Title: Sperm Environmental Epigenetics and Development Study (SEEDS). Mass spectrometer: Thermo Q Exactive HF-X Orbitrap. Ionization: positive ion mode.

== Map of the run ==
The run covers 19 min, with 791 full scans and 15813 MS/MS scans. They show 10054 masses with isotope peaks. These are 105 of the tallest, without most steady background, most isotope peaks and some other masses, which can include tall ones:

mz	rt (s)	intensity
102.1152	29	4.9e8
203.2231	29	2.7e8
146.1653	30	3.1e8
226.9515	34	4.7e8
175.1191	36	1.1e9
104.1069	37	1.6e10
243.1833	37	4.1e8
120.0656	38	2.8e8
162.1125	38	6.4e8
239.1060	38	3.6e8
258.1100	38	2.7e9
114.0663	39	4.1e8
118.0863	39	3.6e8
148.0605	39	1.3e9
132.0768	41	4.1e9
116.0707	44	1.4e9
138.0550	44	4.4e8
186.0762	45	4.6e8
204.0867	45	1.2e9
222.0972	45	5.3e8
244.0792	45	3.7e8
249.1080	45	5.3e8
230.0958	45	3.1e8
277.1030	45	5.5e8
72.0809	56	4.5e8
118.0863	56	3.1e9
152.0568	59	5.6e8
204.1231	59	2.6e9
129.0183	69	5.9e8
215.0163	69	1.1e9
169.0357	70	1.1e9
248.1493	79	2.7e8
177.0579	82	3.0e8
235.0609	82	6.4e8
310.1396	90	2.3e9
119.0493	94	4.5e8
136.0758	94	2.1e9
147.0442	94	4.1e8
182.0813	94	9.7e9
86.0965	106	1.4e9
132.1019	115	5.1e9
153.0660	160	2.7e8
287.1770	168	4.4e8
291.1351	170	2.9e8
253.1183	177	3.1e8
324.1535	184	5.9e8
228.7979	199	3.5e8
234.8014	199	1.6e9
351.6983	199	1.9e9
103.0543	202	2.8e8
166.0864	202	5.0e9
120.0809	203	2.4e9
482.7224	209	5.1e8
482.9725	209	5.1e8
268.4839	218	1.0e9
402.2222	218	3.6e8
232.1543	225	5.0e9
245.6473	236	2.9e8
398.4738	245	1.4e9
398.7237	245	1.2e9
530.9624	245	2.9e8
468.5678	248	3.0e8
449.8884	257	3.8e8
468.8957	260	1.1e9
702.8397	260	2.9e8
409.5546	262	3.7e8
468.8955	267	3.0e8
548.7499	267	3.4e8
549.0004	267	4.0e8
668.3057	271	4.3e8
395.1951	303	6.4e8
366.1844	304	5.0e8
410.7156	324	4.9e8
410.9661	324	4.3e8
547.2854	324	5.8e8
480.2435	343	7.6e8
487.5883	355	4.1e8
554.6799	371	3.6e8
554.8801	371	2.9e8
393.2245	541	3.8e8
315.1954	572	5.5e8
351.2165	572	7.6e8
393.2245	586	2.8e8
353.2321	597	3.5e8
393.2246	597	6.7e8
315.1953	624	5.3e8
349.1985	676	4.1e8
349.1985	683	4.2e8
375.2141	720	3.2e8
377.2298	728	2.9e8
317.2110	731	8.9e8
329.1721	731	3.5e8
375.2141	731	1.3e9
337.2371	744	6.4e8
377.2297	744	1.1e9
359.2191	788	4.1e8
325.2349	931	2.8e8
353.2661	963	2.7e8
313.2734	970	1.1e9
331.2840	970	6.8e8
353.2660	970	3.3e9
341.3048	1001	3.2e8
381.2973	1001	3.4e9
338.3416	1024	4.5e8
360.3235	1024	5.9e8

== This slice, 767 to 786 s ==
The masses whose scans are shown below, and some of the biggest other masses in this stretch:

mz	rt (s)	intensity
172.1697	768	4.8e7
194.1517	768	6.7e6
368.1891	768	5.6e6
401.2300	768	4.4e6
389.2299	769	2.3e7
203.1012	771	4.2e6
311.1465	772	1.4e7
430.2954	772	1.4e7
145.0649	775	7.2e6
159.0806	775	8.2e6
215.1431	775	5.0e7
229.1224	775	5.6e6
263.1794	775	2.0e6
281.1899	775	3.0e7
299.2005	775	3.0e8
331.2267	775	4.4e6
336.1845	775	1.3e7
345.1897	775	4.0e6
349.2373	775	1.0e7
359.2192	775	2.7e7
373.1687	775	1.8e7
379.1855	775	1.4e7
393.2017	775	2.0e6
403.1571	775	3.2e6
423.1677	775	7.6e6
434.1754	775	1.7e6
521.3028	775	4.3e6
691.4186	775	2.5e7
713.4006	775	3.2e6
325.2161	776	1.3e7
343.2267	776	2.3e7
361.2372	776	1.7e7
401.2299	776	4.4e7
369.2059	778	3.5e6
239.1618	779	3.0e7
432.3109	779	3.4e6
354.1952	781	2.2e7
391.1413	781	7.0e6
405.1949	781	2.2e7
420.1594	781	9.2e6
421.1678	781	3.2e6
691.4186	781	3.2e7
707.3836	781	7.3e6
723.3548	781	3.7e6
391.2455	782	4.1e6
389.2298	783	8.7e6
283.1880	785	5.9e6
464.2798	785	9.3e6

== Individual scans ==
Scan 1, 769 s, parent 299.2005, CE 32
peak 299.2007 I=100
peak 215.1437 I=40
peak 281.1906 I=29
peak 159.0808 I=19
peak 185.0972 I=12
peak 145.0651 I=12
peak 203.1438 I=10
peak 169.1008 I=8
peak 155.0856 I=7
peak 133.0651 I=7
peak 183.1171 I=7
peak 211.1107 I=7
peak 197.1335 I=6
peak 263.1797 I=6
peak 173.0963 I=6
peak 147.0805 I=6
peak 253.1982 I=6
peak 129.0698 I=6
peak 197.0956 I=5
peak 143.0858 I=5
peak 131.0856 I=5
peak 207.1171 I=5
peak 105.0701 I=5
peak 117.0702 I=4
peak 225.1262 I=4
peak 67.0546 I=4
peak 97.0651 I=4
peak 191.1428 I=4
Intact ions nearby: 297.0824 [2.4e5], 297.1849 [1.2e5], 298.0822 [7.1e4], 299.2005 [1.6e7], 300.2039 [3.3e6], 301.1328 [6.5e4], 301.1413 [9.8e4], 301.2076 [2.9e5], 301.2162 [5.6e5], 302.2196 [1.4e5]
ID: Ion formula C20H27O2+; adduct and structure open. Possibly formed in the source. (p = 1.00).
Fragment ions:
299.2007 C20H27O2+ precursor
281.1906 C20H25O+ (loss of H2O)
263.1797 C20H23+ (loss of 2 H2O)
215.1437 C15H19O+ (loss of C5H8O)
203.1438 C14H19O+ (loss of C6H8O)
197.1335 C15H17+ (loss of C5H10O2)
197.0956 C14H13O+ (loss of C6H14O)
191.1428 C13H19O+ (loss of C7H8O)
185.0972 C13H13O+ (loss of C7H14O)
183.1171 C14H15+ (loss of C6H12O2)
173.0963 C12H13O+ (loss of C8H14O)
169.1008 C13H13+ (loss of C7H14O2)
159.0808 C11H11O+ (loss of C9H16O)
155.0856 C12H11+ (loss of C8H16O2)
147.0805 C10H11O+ (loss of C10H16O)
145.0651 C10H9O+ (loss of C10H18O)
143.0858 C11H11+ (loss of C9H16O2)
133.0651 C9H9O+ (loss of C11H18O)
131.0856 C10H11+ (loss of C10H16O2)
129.0698 C10H9+ (loss of C10H18O2)
117.0702 C9H9+ (loss of C11H18O2)
105.0701 C8H9+ (loss of C12H18O2)
97.0651 C6H9O+
67.0546 C5H7+

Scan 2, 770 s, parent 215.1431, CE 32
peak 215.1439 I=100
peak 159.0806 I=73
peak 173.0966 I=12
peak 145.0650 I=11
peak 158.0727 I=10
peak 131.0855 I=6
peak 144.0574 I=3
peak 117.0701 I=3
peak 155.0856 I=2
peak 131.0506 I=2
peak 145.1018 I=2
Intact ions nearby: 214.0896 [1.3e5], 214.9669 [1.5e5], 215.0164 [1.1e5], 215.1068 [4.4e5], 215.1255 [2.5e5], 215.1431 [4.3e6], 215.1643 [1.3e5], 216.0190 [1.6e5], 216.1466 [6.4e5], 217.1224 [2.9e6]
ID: Elutes with scan 1, which has this ion among its fragments, so it may be a piece broken off in the ion source. Going by this scan only: Ion formula C15H19O+; adduct and structure open. Possibly formed in the source. (p = 1.00).
Fragment ions:
215.1439 C15H19O+ precursor
173.0966 C12H13O+ (loss of C3H6)
159.0806 C11H11O+ (loss of C4H8)
158.0727 C11H10O+•
145.0650 C10H9O+ (loss of C5H10)
131.0855 C10H11+ (loss of C5H8O)

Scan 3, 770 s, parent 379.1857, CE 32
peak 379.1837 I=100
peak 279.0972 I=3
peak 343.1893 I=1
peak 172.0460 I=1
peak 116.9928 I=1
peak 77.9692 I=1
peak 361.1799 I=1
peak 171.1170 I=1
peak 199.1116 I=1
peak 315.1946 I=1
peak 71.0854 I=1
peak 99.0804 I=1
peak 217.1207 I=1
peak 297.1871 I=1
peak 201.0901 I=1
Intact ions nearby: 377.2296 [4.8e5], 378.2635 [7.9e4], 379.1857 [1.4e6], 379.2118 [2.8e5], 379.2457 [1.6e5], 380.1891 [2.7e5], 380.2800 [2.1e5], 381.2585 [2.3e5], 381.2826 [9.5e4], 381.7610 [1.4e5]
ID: Small ions: 171.1170 C13H15+, 99.0804 C6H11O+, 71.0854 C5H11+.

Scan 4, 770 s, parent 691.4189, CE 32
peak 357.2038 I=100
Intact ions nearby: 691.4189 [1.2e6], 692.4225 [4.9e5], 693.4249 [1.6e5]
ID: Ion formula probably C40H60NaO8+. A better scan would help confirm this. (p = 0.84).
Fragment ions:
357.2038 C20H30NaO4+

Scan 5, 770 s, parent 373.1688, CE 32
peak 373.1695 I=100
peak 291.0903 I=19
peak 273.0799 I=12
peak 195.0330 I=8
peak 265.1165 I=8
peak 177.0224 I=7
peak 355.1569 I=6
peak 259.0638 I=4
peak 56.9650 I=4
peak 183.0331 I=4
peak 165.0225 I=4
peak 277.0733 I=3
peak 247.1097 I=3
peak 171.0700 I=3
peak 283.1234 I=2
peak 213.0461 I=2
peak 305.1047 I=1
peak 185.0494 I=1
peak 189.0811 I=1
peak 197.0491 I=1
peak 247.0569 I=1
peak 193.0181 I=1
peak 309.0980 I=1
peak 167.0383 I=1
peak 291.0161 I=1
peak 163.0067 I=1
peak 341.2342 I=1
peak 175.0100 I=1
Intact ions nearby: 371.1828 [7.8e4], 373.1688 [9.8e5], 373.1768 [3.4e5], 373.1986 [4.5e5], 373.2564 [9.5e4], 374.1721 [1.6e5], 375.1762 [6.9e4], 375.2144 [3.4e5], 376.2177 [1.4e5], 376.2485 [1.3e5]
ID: Probably not a sample metabolite as such: calcium adduct ion, CaC17H32NO3Cl+. (p = 0.51)

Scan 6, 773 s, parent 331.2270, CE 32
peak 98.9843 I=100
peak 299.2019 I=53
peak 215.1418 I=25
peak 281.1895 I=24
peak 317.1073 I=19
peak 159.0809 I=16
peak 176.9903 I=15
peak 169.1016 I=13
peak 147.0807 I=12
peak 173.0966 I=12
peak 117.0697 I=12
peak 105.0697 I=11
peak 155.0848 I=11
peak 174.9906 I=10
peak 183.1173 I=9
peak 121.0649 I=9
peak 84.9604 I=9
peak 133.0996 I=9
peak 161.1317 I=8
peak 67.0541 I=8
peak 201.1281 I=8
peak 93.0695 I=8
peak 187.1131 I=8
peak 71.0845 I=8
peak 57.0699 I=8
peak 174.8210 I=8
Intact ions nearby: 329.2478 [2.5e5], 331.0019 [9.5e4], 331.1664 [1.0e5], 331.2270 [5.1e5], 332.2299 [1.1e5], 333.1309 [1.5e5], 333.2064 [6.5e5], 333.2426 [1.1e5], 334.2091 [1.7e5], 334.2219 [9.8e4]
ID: Ion formula C21H31O3+; adduct and structure open.

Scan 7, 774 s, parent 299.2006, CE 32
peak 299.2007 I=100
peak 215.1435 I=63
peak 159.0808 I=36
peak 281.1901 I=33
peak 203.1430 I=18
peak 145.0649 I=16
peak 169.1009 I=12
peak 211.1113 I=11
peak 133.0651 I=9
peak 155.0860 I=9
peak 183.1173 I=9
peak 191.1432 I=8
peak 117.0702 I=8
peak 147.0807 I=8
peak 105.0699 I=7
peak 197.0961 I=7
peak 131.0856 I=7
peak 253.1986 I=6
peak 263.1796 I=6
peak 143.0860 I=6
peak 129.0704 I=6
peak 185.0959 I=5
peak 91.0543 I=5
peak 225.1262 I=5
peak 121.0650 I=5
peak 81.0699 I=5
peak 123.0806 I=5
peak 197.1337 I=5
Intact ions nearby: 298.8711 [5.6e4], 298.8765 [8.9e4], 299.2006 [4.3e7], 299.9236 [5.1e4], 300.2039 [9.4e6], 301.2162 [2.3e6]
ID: Ion formula C20H27O2+; adduct and structure open. Possibly formed in the source. (p = 1.00).
Fragment ions:
299.2007 C20H27O2+ precursor
281.1901 C20H25O+ (loss of H2O)
263.1796 C20H23+ (loss of 2 H2O)
215.1435 C15H19O+ (loss of C5H8O)
211.1113 C15H15O+ (loss of C5H12O)
203.1430 C14H19O+ (loss of C6H8O)
197.1337 C15H17+ (loss of C5H10O2)
197.0961 C14H13O+ (loss of C6H14O)
191.1432 C13H19O+ (loss of C7H8O)
185.0959 C13H13O+ (loss of C7H14O)
183.1173 C14H15+ (loss of C6H12O2)
169.1009 C13H13+ (loss of C7H14O2)
159.0808 C11H11O+ (loss of C9H16O)
155.0860 C12H11+ (loss of C8H16O2)
147.0807 C10H11O+ (loss of C10H16O)
145.0649 C10H9O+ (loss of C10H18O)
143.0860 C11H11+ (loss of C9H16O2)
133.0651 C9H9O+ (loss of C11H18O)
131.0856 C10H11+ (loss of C10H16O2)
129.0704 C10H9+ (loss of C10H18O2)
123.0806 C8H11O+ (loss of C12H16O)
121.0650 C8H9O+ (loss of C12H18O)
117.0702 C9H9+ (loss of C11H18O2)
105.0699 C8H9+ (loss of C12H18O2)
91.0543 C7H7+
81.0699 C6H9+

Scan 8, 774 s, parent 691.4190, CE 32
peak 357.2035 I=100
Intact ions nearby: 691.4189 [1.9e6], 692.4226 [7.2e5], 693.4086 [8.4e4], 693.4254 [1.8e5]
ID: Ion formula probably C40H60NaO8+. (p = 0.85).
Fragment ions:
357.2035 C20H30NaO4+

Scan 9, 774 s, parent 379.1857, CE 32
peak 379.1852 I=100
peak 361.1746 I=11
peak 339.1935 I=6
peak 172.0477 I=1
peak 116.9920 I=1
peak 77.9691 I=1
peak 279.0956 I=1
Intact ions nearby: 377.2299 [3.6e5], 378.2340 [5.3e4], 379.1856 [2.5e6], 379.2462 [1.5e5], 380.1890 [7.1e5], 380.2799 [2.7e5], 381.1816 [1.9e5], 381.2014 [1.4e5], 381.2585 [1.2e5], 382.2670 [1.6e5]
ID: Losses from the precursor: H2O to 361.1746. Ranked ion formulas (unconfirmed): C15H33NaO7P+, score 0.29.

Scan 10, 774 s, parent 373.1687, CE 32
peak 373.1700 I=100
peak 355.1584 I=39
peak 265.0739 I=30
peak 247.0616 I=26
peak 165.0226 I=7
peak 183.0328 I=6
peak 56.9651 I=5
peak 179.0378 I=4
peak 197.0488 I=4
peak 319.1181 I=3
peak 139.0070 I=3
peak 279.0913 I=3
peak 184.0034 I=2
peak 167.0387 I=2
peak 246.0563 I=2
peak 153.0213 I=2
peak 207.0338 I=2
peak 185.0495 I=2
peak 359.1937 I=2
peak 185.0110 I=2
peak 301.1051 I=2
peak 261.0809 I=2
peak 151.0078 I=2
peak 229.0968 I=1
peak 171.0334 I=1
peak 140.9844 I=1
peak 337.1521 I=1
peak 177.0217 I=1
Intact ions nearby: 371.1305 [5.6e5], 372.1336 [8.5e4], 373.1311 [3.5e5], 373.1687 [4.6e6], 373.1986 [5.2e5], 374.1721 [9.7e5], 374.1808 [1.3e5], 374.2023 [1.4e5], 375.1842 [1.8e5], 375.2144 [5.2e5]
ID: Probably not a sample metabolite as such: calcium adduct ion, CaC17H32NO3Cl+. (p = 0.68)

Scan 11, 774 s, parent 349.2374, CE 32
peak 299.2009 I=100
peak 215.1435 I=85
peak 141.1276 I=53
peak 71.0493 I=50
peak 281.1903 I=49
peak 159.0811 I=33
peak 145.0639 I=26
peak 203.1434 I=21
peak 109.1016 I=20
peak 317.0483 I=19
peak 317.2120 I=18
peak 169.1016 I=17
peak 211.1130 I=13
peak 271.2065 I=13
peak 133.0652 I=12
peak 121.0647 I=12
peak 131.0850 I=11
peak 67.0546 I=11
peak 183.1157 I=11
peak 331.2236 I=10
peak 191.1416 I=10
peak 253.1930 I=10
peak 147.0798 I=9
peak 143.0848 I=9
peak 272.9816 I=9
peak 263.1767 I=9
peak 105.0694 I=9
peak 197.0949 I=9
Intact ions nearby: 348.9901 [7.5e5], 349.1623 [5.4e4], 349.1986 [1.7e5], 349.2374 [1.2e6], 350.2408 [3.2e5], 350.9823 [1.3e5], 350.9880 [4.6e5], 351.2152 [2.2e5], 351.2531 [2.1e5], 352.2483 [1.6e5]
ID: Ion formula C21H33O4+; adduct and structure open. (p = 0.99).
Fragment ions:
317.2120 C20H29O3+ (loss of CH4O)
299.2009 C20H27O2+
281.1903 C20H25O+
271.2065 C19H27O+ (loss of C2H6O3)
215.1435 C15H19O+ (loss of C6H14O3)
203.1434 C14H19O+ (loss of C7H14O3)
169.1016 C13H13+
159.0811 C11H11O+ (loss of C10H22O3)
147.0798 C10H11O+
143.0848 C11H11+
141.1276 C9H17O+
133.0652 C9H9O+
131.0850 C10H11+
121.0647 C8H9O+
109.1016 C8H13+
105.0694 C8H9+
71.0493 C4H7O+
67.0546 C5H7+

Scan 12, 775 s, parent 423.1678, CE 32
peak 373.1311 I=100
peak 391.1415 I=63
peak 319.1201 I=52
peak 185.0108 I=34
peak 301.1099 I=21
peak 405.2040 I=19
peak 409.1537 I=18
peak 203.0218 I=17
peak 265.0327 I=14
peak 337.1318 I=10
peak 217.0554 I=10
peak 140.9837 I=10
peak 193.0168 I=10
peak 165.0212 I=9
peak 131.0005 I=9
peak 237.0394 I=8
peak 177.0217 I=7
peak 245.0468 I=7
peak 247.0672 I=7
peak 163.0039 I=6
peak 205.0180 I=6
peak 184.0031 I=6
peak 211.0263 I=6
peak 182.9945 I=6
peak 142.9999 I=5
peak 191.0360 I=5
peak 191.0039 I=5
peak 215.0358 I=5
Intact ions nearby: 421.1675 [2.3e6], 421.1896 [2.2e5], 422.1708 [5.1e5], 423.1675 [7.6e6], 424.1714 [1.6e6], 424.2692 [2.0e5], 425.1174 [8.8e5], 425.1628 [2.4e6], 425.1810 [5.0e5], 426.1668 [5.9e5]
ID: Reads as metal adduct ion. (p = 0.56)

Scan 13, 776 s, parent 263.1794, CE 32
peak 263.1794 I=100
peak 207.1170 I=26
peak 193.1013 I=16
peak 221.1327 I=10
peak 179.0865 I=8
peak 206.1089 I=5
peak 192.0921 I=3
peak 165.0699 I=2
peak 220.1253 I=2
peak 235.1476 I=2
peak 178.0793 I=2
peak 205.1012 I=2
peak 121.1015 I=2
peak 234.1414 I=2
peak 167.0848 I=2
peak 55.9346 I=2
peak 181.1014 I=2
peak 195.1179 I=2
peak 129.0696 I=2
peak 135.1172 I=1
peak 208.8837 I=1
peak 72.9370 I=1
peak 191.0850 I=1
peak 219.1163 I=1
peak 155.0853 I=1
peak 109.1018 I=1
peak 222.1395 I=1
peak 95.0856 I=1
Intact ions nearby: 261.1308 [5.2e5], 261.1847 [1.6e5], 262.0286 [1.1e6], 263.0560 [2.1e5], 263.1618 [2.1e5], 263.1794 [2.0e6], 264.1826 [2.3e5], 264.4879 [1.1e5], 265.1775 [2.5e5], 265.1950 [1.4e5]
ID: Comes out with scan 1, which has this ion among its fragments, so it may be a piece formed before the scan. Without that clue: Ion formula C20H23+; adduct and structure open. (p = 0.97).
Fragment ions:
263.1794 C20H23+ precursor
235.1476 C18H19+ (loss of C2H4)
221.1327 C17H17+ (loss of C3H6)
219.1163 C17H15+ (loss of C3H8)
207.1170 C16H15+ (loss of C4H8)
206.1089 C16H14+•
205.1012 C16H13+ (loss of C4H10)
195.1179 C15H15+ (loss of C5H8)
193.1013 C15H13+ (loss of C5H10)
191.0850 C15H11+ (loss of C5H12)
181.1014 C14H13+ (loss of C6H10)
179.0865 C14H11+ (loss of C6H12)
167.0848 C13H11+ (loss of C7H12)
165.0699 C13H9+ (loss of C7H14)
155.0853 C12H11+ (loss of C8H12)
135.1172 C10H15+ (loss of C10H8)
129.0696 C10H9+ (loss of C10H14)
121.1015 C9H13+ (loss of C11H10)
109.1018 C8H13+ (loss of C12H10)
95.0856 C7H11+ (loss of C13H12)

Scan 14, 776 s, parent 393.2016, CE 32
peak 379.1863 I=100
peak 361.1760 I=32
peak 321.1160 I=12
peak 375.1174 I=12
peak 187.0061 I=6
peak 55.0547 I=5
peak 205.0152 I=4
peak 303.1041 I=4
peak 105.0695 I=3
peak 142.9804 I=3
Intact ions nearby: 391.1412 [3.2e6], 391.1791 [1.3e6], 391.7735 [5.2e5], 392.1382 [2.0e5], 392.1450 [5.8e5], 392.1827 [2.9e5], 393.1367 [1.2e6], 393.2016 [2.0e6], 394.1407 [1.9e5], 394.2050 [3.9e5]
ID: Comes out with scan 11, and the two masses fit one molecule, C21H32O4, as [M+H]+ there and [M+2Na-H]+ here. Without that clue: Losses from the precursor: CH4O to 361.1760. Small ions: 55.0547 C4H7+.

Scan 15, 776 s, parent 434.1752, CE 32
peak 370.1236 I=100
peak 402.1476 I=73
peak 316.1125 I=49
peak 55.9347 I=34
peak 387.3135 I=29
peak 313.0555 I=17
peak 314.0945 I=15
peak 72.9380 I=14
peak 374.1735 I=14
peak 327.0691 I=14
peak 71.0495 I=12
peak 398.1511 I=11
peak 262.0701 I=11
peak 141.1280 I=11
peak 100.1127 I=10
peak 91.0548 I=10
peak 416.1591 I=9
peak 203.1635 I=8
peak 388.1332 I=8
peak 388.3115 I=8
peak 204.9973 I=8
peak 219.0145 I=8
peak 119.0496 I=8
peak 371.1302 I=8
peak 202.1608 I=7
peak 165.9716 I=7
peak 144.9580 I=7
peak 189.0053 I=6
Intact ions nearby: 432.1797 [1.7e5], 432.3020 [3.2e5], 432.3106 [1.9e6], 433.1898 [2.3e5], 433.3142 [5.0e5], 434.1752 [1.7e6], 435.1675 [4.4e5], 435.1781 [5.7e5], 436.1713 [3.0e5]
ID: Small ions: 141.1280 C9H17O+, 100.1127 C6H14N+, 91.0548 C7H7+, 71.0495 C4H7O+.

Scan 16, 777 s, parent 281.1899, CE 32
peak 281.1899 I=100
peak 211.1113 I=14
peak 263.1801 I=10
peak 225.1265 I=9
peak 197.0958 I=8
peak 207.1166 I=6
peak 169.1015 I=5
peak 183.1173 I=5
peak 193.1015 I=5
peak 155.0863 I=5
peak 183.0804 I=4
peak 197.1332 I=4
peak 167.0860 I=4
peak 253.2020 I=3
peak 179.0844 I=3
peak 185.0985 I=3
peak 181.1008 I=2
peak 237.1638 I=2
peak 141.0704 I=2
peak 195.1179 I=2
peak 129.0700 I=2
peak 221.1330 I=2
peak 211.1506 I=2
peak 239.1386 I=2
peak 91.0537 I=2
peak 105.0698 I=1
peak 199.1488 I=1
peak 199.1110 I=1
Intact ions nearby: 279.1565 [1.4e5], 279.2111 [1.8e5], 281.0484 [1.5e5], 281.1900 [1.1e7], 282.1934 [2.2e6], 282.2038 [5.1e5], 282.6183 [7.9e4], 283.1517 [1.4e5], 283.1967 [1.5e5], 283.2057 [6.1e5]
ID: Ion formula C20H25O+; adduct and structure open. Possibly formed in the source. (p = 0.97).
Fragment ions:
281.1899 C20H25O+ precursor
263.1801 C20H23+ (loss of H2O)
237.1638 C18H21+ (loss of C2H4O)
221.1330 C17H17+ (loss of C3H8O)
211.1113 C15H15O+ (loss of C5H10)
207.1166 C16H15+ (loss of C4H10O)
199.1488 C15H19+ (loss of C5H6O)
197.1332 C15H17+ (loss of C5H8O)
197.0958 C14H13O+ (loss of C6H12)
195.1179 C15H15+ (loss of C5H10O)
193.1015 C15H13+ (loss of C5H12O)
183.1173 C14H15+ (loss of C6H10O)
183.0804 C13H11O+ (loss of C7H14)
181.1008 C14H13+ (loss of C6H12O)
169.1015 C13H13+ (loss of C7H12O)
167.0860 C13H11+ (loss of C7H14O)
155.0863 C12H11+ (loss of C8H14O)
141.0704 C11H9+ (loss of C9H16O)
129.0700 C10H9+ (loss of C10H16O)
105.0698 C8H9+ (loss of C12H16O)
91.0537 C7H7+ (loss of C13H18O)

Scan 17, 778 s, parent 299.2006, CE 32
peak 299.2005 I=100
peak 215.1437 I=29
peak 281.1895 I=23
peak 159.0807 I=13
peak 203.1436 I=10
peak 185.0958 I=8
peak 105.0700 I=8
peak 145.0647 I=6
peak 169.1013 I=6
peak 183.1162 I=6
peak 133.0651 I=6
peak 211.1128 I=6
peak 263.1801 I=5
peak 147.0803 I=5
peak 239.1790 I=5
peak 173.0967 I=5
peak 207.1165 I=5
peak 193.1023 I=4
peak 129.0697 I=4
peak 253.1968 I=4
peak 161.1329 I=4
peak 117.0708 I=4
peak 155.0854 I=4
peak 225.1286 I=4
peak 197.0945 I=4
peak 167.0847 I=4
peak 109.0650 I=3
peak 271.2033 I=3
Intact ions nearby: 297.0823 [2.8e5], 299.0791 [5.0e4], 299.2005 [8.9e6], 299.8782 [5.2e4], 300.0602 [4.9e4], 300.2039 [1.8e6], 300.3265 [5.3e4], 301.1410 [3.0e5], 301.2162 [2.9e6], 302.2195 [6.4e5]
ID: Ion formula C20H27O2+; adduct and structure open. Possibly formed in the source. (p = 1.00).
Fragment ions:
299.2005 C20H27O2+ precursor
281.1895 C20H25O+ (loss of H2O)
263.1801 C20H23+ (loss of 2 H2O)
239.1790 C18H23+ (loss of C2H4O2)
225.1286 C16H17O+ (loss of C4H10O)
215.1437 C15H19O+ (loss of C5H8O)
211.1128 C15H15O+ (loss of C5H12O)
203.1436 C14H19O+ (loss of C6H8O)
185.0958 C13H13O+ (loss of C7H14O)
183.1162 C14H15+ (loss of C6H12O2)
173.0967 C12H13O+ (loss of C8H14O)
169.1013 C13H13+ (loss of C7H14O2)
161.1329 C12H17+ (loss of C8H10O2)
159.0807 C11H11O+ (loss of C9H16O)
155.0854 C12H11+ (loss of C8H16O2)
147.0803 C10H11O+ (loss of C10H16O)
145.0647 C10H9O+ (loss of C10H18O)
133.0651 C9H9O+ (loss of C11H18O)
129.0697 C10H9+ (loss of C10H18O2)
117.0708 C9H9+ (loss of C11H18O2)
109.0650 C7H9O+ (loss of C13H18O)
105.0700 C8H9+ (loss of C12H18O2)

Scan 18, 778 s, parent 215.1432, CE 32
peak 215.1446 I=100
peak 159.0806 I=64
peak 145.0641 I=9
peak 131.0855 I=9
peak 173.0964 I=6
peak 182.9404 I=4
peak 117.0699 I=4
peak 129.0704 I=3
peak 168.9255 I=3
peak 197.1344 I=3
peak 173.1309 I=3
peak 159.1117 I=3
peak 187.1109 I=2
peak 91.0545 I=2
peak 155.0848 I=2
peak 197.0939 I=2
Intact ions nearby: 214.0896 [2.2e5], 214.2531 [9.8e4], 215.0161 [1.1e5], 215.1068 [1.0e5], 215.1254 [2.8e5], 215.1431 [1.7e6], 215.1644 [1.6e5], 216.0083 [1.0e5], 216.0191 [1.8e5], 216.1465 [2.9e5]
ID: Comes out with scan 1, whose fragments include this mass, so it may be a piece broken off in the ion source. Without that clue: Ion formula C15H19O+; adduct and structure open. Possibly formed in the source. (p = 1.00).
Fragment ions:
215.1446 C15H19O+ precursor
173.0964 C12H13O+ (loss of C3H6)
159.0806 C11H11O+ (loss of C4H8)
145.0641 C10H9O+ (loss of C5H10)
131.0855 C10H11+ (loss of C5H8O)
129.0704 C10H9+ (loss of C5H10O)
117.0699 C9H9+ (loss of C6H10O)

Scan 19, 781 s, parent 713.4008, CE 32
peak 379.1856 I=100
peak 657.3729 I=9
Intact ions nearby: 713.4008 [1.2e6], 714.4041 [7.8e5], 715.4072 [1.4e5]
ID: Unknown.

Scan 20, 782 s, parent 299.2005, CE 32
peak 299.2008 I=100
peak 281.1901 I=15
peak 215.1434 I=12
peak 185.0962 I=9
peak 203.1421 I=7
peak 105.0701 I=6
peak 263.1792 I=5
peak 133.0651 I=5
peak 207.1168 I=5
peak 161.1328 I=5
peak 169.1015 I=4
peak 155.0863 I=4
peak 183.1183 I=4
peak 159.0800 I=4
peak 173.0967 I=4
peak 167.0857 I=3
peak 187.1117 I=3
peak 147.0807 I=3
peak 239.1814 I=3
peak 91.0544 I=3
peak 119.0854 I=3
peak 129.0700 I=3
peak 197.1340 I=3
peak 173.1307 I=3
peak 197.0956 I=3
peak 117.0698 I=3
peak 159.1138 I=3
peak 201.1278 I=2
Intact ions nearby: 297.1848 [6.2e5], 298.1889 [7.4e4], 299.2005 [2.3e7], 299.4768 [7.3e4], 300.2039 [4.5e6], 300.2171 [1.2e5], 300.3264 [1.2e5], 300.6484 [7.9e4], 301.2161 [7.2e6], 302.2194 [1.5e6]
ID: Ion formula C20H27O2+; adduct and structure open. Possibly formed in the source. (p = 1.00).
Fragment ions:
299.2008 C20H27O2+ precursor
281.1901 C20H25O+ (loss of H2O)
263.1792 C20H23+ (loss of 2 H2O)
215.1434 C15H19O+ (loss of C5H8O)
201.1278 C14H17O+ (loss of C6H10O)
197.0956 C14H13O+ (loss of C6H14O)
187.1117 C13H15O+ (loss of C7H12O)
185.0962 C13H13O+ (loss of C7H14O)
173.0967 C12H13O+ (loss of C8H14O)
169.1015 C13H13+ (loss of C7H14O2)
167.0857 C13H11+ (loss of C7H16O2)
161.1328 C12H17+ (loss of C8H10O2)
159.0800 C11H11O+ (loss of C9H16O)
155.0863 C12H11+ (loss of C8H16O2)
147.0807 C10H11O+ (loss of C10H16O)
133.0651 C9H9O+ (loss of C11H18O)
129.0700 C10H9+ (loss of C10H18O2)
119.0854 C9H11+ (loss of C11H16O2)
117.0698 C9H9+ (loss of C11H18O2)
105.0701 C8H9+ (loss of C12H18O2)
91.0544 C7H7+

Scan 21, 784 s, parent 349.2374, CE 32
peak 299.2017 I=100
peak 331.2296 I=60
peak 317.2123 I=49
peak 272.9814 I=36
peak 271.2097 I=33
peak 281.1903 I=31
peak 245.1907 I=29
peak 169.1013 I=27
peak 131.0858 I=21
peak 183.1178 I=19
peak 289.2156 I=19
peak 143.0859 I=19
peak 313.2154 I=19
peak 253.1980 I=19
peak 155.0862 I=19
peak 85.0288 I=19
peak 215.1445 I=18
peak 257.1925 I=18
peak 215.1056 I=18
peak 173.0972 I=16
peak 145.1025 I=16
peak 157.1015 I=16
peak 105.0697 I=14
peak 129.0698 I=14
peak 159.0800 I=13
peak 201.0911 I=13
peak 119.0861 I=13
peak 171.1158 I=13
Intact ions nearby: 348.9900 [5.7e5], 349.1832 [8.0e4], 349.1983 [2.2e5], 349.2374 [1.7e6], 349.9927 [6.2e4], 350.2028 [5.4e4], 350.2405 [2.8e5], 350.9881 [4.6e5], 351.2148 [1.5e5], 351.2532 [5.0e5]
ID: [M+H-H2O]+ of C21H34O5; a weak lead is Prostaglandin E2 methyl ester, CCCCCC(O)C=CC1C(O)CC(=O)C1CC=CCCCC(=O)OC or something close to it. (p = 0.66).
Fragment ions:
317.2123 C20H29O3+ (loss of CH4O)
313.2154 C21H29O2+ (loss of 2 H2O)
299.2017 C20H27O2+
289.2156 C19H29O2+ (loss of C2H4O2)
281.1903 C20H25O+
245.1907 C17H25O+ (loss of C4H8O3)
183.1178 C14H15+
173.0972 C12H13O+ (loss of C9H20O3)
169.1013 C13H13+
159.0800 C11H11O+ (loss of C10H22O3)
157.1015 C12H13+ (loss of C9H20O4)
155.0862 C12H11+
143.0859 C11H11+
131.0858 C10H11+
129.0698 C10H9+
119.0861 C9H11+
105.0697 C8H9+
85.0288 C4H5O2+
Chance of each structure for C21H34O5 [M+H-H2O]+:
Prostaglandin E2 methyl ester, CCCCCC(O)C=CC1C(O)CC(=O)C1CC=CCCCC(=O)OC (0.34)
CCCCCC(O)C=CC1C(O)CC2OC(=CCCCC(=O)OC)CC21 (0.04)
none of these (0.62)

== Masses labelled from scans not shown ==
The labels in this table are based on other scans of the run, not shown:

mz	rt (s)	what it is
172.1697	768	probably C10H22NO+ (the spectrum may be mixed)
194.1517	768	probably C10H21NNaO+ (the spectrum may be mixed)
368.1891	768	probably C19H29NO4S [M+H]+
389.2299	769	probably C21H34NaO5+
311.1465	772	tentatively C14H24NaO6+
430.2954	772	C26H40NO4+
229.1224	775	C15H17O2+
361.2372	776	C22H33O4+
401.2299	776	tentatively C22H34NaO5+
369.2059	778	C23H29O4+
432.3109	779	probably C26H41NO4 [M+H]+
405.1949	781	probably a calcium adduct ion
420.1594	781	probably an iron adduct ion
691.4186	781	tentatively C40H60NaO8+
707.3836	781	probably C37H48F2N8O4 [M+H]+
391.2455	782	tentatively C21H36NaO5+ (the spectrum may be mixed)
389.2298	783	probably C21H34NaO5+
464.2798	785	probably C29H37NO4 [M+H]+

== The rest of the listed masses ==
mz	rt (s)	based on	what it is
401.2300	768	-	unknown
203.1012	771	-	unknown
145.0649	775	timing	probably an in-source fragment of the molecule that gives 299.2005 (C20H27O2+)
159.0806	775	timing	probably an in-source fragment of the molecule that gives 299.2005 (C20H27O2+)
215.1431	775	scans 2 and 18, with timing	C15H19O+, probably an in-source fragment of the molecule that gives 299.2005 (C20H27O2+)
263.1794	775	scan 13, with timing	C20H23+, probably an in-source fragment of the molecule that gives 299.2005 (C20H27O2+)
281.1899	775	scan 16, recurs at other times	C20H25O+ (perhaps background, or a peak's tail)
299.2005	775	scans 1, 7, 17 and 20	C20H27O2+
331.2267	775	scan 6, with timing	probably [M+H-2H2O]+ of the molecule that gives 349.2373 (tentatively Prostaglandin E2 methyl ester or an isomer)
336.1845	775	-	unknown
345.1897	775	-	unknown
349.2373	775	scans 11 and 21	tentatively Prostaglandin E2 methyl ester or an isomer, C21H34O5 [M+H-H2O]+
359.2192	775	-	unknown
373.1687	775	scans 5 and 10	probably a calcium adduct ion
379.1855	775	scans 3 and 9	unknown
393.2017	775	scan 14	unknown
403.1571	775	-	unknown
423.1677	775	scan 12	probably a metal adduct ion
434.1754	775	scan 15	unknown
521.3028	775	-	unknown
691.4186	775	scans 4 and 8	tentatively C40H60NaO8+
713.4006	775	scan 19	unknown
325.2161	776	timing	probably [M+H-2H2O]+ of the molecule that gives 361.2372 (C22H32O4)
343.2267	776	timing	probably [M+H-H2O]+ of the molecule that gives 361.2372 (C22H32O4)
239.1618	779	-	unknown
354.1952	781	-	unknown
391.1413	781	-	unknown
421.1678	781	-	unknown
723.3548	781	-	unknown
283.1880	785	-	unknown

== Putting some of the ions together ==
- At 775 s, 2 masses probably come from one molecule, tentatively Prostaglandin E2 methyl ester or an isomer (C21H34O5): 349.2373 [M+H-H2O]+ and 331.2267 [M+H-2H2O]+.
- At 776 s, 3 masses probably come from one molecule, C22H32O4: 361.2372 [M+H]+, 343.2267 [M+H-H2O]+ and 325.2161 [M+H-2H2O]+.